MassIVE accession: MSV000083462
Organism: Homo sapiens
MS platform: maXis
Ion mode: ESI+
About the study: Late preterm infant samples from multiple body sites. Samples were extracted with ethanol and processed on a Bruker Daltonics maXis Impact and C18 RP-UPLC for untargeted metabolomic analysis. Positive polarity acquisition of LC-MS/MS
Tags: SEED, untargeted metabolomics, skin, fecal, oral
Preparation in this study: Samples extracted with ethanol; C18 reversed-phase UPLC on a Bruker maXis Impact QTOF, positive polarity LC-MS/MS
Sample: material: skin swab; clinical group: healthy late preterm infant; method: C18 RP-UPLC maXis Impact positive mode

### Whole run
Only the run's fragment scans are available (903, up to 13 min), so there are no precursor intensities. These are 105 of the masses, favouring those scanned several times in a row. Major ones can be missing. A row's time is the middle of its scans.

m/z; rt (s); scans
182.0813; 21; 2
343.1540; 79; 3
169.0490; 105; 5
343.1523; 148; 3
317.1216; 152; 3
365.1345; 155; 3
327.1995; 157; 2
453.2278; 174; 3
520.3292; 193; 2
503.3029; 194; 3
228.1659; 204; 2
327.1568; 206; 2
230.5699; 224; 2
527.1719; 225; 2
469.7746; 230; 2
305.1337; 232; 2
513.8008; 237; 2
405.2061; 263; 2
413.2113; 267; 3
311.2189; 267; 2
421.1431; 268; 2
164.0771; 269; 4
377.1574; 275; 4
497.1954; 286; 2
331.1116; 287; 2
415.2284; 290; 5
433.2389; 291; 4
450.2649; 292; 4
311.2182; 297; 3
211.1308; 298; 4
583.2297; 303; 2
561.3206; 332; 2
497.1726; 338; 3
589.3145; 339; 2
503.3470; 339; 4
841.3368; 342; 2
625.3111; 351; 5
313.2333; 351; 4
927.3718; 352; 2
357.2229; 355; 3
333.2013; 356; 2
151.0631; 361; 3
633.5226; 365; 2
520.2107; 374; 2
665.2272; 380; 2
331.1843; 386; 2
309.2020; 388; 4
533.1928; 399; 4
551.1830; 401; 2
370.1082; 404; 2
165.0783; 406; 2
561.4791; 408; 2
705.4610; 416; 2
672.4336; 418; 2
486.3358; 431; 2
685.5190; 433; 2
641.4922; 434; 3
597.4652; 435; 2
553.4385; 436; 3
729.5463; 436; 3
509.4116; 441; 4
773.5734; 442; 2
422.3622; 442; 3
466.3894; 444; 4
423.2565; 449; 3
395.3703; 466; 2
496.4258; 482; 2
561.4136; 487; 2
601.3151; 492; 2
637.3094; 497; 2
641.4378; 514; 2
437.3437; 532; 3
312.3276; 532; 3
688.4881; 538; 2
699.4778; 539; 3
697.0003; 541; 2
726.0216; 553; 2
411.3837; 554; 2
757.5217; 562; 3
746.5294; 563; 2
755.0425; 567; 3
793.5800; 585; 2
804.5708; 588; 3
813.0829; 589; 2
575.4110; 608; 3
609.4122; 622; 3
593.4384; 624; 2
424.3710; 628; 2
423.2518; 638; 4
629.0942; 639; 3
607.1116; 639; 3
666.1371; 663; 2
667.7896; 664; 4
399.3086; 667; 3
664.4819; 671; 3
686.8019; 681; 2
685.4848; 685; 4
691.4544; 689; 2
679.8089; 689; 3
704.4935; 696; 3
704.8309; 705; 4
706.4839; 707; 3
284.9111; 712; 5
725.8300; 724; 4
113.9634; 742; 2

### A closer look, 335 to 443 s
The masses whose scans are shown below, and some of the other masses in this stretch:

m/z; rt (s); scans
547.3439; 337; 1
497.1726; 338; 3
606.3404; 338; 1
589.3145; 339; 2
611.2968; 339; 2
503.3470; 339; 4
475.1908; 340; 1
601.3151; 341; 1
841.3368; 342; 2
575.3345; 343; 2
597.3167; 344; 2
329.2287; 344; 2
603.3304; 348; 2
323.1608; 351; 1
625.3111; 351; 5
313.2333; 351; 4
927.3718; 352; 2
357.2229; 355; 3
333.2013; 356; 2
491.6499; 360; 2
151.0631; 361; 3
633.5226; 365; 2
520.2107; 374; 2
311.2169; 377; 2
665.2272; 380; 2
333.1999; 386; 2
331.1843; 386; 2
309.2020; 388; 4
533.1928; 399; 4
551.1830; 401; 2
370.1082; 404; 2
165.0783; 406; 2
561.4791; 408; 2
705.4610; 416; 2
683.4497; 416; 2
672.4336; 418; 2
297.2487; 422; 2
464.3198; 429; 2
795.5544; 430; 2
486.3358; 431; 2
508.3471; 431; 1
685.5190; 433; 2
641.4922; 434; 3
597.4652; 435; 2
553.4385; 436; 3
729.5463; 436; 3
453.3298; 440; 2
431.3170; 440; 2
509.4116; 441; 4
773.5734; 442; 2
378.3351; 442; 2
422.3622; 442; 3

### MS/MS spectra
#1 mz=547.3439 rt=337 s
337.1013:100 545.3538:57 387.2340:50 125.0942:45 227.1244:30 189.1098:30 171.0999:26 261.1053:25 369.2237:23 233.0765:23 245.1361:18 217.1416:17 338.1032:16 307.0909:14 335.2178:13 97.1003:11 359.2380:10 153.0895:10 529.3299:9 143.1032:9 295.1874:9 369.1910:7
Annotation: Ion formula probably C28H51O10+. A better scan would help confirm this.
Peaks: m/z 97.1003 C7H13+; m/z 125.0942 C8H13O+; m/z 153.0895 C9H13O2+; m/z 171.0999 C9H15O3+; m/z 189.1098 C9H17O4+; m/z 217.1416 C11H21O4+; m/z 227.1244 C12H19O4+; m/z 245.1361 C12H21O5+; m/z 295.1874 C17H27O4+; m/z 359.2380 C19H35O6+; m/z 369.2237 C20H33O6+; m/z 387.2340 C20H35O7+; m/z 529.3299 C28H49O9+ (H2O lost)

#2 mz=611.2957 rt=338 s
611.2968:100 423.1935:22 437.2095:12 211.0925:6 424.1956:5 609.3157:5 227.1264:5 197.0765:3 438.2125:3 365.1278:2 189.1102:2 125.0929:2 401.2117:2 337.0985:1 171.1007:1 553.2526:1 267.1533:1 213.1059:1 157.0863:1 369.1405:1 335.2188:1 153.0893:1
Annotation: Ion formula probably C29H48NaO12+.
Peaks: m/z 125.0929 C6H14NaO+; m/z 157.0863 C8H13O3+; m/z 171.1007 C9H15O3+; m/z 189.1102 C9H17O4+; m/z 197.0765 C8H14NaO4+; m/z 211.0925 C9H16NaO4+; m/z 267.1533 C13H24NaO4+; m/z 369.1405 C14H25O11+; m/z 423.1935 C20H32NaO8+; m/z 437.2095 C21H34NaO8+; m/z 611.2968 C29H48NaO12+ (precursor)

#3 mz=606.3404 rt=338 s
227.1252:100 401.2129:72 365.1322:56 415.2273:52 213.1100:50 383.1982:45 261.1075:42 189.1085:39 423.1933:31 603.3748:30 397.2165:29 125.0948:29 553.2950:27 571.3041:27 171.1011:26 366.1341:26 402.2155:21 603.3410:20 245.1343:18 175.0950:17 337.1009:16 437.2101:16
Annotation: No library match. No confident formula. Mass differences fit H2O + NH3 to 571.3041.

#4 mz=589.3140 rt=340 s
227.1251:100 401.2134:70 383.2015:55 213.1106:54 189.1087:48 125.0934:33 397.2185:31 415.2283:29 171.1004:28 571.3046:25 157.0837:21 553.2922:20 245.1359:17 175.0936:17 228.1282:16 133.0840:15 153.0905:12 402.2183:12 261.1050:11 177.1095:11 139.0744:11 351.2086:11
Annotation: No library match. No confident formula. Mass differences fit H2O to 571.3046, 2 H2O to 553.2922.

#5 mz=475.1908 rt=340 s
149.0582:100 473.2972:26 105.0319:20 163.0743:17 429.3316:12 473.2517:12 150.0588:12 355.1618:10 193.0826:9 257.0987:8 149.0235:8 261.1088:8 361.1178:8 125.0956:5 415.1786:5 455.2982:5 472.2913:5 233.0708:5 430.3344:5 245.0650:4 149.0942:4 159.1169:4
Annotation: C25H31O9+; most likely C25H30O9 as [M+H]+. No structure assigned. Likely class: Benzene and substituted derivatives. Another ion of the same compound would help confirm this.
Peaks: m/z 105.0319 C7H5O+; m/z 125.0956 C8H13O+; m/z 149.0235 C8H5O3+; m/z 149.0582 C9H9O2+; m/z 149.0942 C10H13O+; m/z 159.1169 C12H15+; m/z 163.0743 C10H11O2+; m/z 245.0650 C10H13O7+; m/z 257.0987 C12H17O6+; m/z 261.1088 C15H17O4+

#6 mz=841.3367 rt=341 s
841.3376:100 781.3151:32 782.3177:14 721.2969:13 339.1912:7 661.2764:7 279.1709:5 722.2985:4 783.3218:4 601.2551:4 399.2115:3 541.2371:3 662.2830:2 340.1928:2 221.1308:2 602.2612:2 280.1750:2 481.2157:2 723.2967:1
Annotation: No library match. No confident formula. Mass differences fit C2H4O2 to 781.3151, C6H12O6 to 661.2764.

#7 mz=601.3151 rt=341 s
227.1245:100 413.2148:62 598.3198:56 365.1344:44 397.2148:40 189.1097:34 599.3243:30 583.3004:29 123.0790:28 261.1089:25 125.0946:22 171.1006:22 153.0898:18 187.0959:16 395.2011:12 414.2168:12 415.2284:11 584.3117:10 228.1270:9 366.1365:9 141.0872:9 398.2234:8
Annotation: C30H49O12+; most likely C30H48O12 as [M+H]+. No structure assigned. A better scan would help confirm this.
Peaks: m/z 123.0790 C8H11O+; m/z 125.0946 C8H13O+; m/z 153.0898 C9H13O2+; m/z 171.1006 C9H15O3+; m/z 187.0959 C9H15O4+; m/z 189.1097 C9H17O4+; m/z 227.1245 C12H19O4+; m/z 261.1089 C15H17O4+; m/z 395.2011 C21H31O7+; m/z 413.2148 C21H33O8+; m/z 415.2284 C21H35O8+

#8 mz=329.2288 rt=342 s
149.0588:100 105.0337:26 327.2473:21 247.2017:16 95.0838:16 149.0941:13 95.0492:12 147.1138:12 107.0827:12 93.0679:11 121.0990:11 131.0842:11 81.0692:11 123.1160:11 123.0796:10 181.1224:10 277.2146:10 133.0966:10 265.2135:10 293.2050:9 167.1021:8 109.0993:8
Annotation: Ion formula probably C18H33O5+. Another ion of the same compound would help confirm this.
Peaks: m/z 81.0692 C6H9+; m/z 93.0679 C7H9+; m/z 95.0492 C6H7O+; m/z 95.0838 C7H11+; m/z 105.0337 C7H5O+; m/z 109.0993 C8H13+; m/z 121.0990 C9H13+; m/z 123.0796 C8H11O+; m/z 123.1160 C9H15+; m/z 131.0842 C10H11+; m/z 149.0588 C9H9O2+; m/z 149.0941 C10H13O+; m/z 181.1224 C11H17O2+; m/z 265.2135 C17H29O2+ (CH2O2 + H2O lost)

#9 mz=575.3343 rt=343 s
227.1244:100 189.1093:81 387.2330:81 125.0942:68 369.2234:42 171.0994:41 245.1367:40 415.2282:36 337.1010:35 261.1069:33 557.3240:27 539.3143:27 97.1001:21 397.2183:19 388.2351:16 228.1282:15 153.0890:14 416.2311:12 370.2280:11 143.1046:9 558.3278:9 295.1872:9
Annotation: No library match. Candidate ion formulas, none certain: C29H52O9P+, score 0.52; C31H47N2O8+, score 0.25. If right, neutral C29H51O9P, [M+H]+. Under C29H52O9P+: assigned product ions: 557.3240 C29H50O8P+, 369.2234 C20H33O6+, 337.1010 C13H22O8P+, 295.1872 C17H27O4+, 261.1069 C8H22O7P+, 245.1367 C12H21O5+, 227.1244 C12H19O4+, 189.1093 C9H17O4+, 171.0994 C9H15O3+, 153.0890 C9H13O2+, 143.1046 C8H15O2+, 125.0942 C8H13O+, 97.1001 C7H13+. Mass differences fit H2O to 557.3240, 2 H2O to 539.3143.

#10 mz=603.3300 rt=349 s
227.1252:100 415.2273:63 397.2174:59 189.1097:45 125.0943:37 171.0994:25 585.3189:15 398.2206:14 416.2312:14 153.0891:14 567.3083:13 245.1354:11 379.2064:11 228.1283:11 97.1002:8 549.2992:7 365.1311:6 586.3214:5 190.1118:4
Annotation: Ion formula probably C30H49O12+. What was isolated is the M+2 isotope of that ion.

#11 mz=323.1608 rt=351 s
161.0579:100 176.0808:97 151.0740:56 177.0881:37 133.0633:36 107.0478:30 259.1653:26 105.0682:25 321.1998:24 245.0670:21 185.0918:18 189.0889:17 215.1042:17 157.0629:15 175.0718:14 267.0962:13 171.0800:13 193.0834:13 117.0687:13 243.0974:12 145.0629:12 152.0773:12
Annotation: Ion formula probably C21H23O3+. A better scan would help confirm this.
Peaks: m/z 105.0682 C8H9+; m/z 107.0478 C7H7O+; m/z 117.0687 C9H9+; m/z 133.0633 C9H9O+; m/z 145.0629 C10H9O+; m/z 151.0740 C9H11O2+; m/z 157.0629 C11H9O+; m/z 161.0579 C10H9O2+; m/z 171.0800 C12H11O+; m/z 189.0889 C12H13O2+; m/z 193.0834 C11H13O3+; m/z 215.1042 C14H15O2+

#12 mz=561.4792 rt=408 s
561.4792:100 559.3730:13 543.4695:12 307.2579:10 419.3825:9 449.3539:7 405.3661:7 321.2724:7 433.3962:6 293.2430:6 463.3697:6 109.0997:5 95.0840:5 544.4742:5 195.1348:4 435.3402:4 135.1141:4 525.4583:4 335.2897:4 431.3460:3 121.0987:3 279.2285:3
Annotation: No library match. No confident formula. Mass differences fit H2O to 543.4695, 2 H2O to 525.4583.

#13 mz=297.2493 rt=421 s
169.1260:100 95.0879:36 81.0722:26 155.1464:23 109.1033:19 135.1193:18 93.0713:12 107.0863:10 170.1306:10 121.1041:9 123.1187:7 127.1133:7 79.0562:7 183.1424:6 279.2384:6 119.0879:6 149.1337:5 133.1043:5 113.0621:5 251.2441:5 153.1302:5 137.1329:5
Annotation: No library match. No confident formula. Low-mass fragments fit 93.0713 C7H9+.

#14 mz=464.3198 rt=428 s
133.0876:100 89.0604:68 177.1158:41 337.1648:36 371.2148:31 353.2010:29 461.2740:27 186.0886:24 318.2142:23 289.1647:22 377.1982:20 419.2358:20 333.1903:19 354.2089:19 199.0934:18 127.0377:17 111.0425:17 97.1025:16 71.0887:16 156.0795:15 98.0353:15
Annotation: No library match. No confident formula. Low-mass fragments fit 97.1025 C7H13+, 89.0604 C4H9O2+. Possible markers: 89.0604 (polyethylene glycol unit).

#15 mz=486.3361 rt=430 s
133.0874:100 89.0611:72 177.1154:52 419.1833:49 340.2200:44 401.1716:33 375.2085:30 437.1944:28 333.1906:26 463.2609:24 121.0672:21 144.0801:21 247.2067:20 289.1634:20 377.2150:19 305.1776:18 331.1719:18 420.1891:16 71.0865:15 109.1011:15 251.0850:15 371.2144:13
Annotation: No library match. No confident formula. Low-mass fragments fit 89.0611 C4H9O2+, 71.0865 C5H11+. Possible markers: 89.0611 (polyethylene glycol unit).

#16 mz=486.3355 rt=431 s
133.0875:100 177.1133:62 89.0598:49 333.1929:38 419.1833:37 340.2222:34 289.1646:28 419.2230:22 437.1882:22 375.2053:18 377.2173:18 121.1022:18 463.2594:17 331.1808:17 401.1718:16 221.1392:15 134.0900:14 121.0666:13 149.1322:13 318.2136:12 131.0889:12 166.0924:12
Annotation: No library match. No confident formula. Low-mass fragments fit 121.1022 C9H13+, 89.0598 C4H9O2+. Possible markers: 89.0598 (polyethylene glycol unit).

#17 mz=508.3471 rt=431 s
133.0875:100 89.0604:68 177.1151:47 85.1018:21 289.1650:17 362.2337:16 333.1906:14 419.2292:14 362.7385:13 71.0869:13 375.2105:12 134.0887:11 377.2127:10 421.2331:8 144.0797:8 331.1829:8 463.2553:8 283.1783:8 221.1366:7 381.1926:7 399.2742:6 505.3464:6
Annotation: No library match. No confident formula. Low-mass fragments fit 89.0604 C4H9O2+, 85.1018 C6H13+, 71.0869 C5H11+. Possible markers: 89.0604 (polyethylene glycol unit).

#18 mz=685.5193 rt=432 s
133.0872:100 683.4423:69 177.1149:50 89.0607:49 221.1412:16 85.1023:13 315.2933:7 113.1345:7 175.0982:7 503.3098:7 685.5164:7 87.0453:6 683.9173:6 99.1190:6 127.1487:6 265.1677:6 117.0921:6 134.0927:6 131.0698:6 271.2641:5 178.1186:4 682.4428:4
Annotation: C35H73O12+; most likely C35H72O12 as [M+H]+. No structure assigned. Likely class: Organooxygen compounds.
Peaks: m/z 85.1023 C6H13+; m/z 87.0453 C4H7O2+; m/z 89.0607 C4H9O2+; m/z 117.0921 C6H13O2+; m/z 127.1487 C9H19+; m/z 131.0698 C6H11O3+; m/z 133.0872 C6H13O3+; m/z 271.2641 C17H35O2+; m/z 503.3098 C22H47O12+
Ranked candidates for C35H72O12 [M+H]+: 42% CCCCCCCCCCCCCOCCOCCOCCOCCOCCOCCOCCOCCOCCOCCOCCO; 5% CC(C)CCCCCCCCCCOCCOCCOCCOCCOCCOCCOCCOCCOCCOCCOCCO; 53% other

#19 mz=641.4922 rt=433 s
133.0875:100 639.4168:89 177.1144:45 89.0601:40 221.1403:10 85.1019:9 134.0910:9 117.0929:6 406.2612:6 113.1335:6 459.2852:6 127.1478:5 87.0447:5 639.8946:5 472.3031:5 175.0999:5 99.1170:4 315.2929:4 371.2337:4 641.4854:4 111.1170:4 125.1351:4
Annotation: Ion formula probably C33H69O11+. A better scan would help confirm this. Some main peaks are unassigned, so the spectrum may be mixed.

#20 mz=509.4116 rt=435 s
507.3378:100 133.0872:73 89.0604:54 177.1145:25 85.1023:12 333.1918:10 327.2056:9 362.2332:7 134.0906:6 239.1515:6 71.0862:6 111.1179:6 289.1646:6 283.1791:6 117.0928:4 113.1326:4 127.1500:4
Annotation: Ion formula probably C27H57O8+.
Peaks: m/z 71.0862 C5H11+; m/z 85.1023 C6H13+; m/z 111.1179 C8H15+; m/z 113.1326 C8H17+
Ranked candidates for C27H56O8 [M+H]+: 21% CCCCCCCCCCCCCOCCOCCOCCOCCOCCOCCOCCO; 4% CC(C)CCCCCCCCCCOCCOCCOCCOCCOCCOCCOCCO; 75% other

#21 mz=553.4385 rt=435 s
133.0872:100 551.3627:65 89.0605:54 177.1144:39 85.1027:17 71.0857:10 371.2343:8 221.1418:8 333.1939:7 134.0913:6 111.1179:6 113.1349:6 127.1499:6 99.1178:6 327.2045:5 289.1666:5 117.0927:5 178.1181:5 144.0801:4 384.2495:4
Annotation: C29H61O9+; most likely C29H60O9 as [M+H]+. No structure assigned. A better scan would help confirm this.
Peaks: m/z 71.0857 C5H11+; m/z 85.1027 C6H13+; m/z 89.0605 C4H9O2+; m/z 99.1178 C7H15+; m/z 111.1179 C8H15+; m/z 133.0872 C6H13O3+; m/z 289.1666 C14H25O6+
Ranked candidates for C29H60O9 [M+H]+: 17% CCCCCCCCCCCCCOCCOCCOCCOCCOCCOCCOCCOCCO; 83% other

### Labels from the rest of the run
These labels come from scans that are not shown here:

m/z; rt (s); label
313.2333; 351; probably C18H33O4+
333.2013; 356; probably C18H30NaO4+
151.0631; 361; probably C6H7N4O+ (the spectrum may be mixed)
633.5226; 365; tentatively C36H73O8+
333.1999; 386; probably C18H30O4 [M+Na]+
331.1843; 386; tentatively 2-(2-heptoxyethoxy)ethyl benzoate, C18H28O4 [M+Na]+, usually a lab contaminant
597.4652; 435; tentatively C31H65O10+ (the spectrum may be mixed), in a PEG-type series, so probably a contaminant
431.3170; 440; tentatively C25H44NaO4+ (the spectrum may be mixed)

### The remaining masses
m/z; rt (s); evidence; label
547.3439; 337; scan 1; tentatively C28H51O10+
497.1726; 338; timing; probably [M+Na]+ of the molecule that gives 475.1908 (C25H30O9)
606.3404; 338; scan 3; unlabelled
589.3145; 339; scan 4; unlabelled
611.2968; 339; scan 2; tentatively C29H48NaO12+
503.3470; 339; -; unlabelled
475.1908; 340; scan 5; probably C25H30O9 [M+H]+
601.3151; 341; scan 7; probably C30H48O12 [M+H]+
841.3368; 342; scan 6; unlabelled
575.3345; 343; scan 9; unlabelled
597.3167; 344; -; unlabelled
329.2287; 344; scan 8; tentatively C18H33O5+
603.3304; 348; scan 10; perhaps an isotope peak of C30H49O12+
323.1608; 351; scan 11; tentatively C21H23O3+
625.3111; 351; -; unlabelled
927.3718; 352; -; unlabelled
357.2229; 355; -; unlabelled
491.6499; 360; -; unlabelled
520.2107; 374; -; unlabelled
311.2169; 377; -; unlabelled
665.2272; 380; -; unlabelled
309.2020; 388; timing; probably [M+H]+ of the molecule that gives 331.1843 (tentatively 2-(2-heptoxyethoxy)ethyl benzoate), usually a lab contaminant
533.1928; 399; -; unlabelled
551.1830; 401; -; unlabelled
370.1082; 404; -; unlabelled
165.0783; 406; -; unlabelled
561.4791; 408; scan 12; unlabelled
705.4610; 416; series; probably an ethoxylated polymer, in a series with steps of C2H4O
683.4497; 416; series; probably an ethoxylated polymer, in a series with steps of C2H4O
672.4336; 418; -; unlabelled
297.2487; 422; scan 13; unlabelled
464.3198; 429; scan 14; unlabelled
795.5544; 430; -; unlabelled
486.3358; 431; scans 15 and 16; unlabelled
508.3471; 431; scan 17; unlabelled
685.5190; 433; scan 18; probably C35H72O12 [M+H]+, in a PEG-type series, so probably a contaminant
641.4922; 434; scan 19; tentatively C33H69O11+ (the spectrum may be mixed), in a PEG-type series, so probably a contaminant
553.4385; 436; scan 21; probably C29H60O9 [M+H]+, in a PEG-type series, so probably a contaminant
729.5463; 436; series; probably an ethoxylated polymer, in a series with steps of C2H4O
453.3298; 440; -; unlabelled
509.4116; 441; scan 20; tentatively C27H57O8+, in a PEG-type series, so probably a contaminant
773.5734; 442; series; probably an ethoxylated polymer, in a series with steps of C2H4O
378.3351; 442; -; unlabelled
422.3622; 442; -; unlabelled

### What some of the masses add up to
- At 340 s, 2 masses probably come from one molecule, C25H30O9: 475.1908 [M+H]+ and 497.1726 [M+Na]+.
- At 386 s, 2 masses probably come from one molecule, tentatively 2-(2-heptoxyethoxy)ethyl benzoate (C18H28O4), usually a lab contaminant: 331.1843 [M+Na]+ and 309.2020 [M+H]+.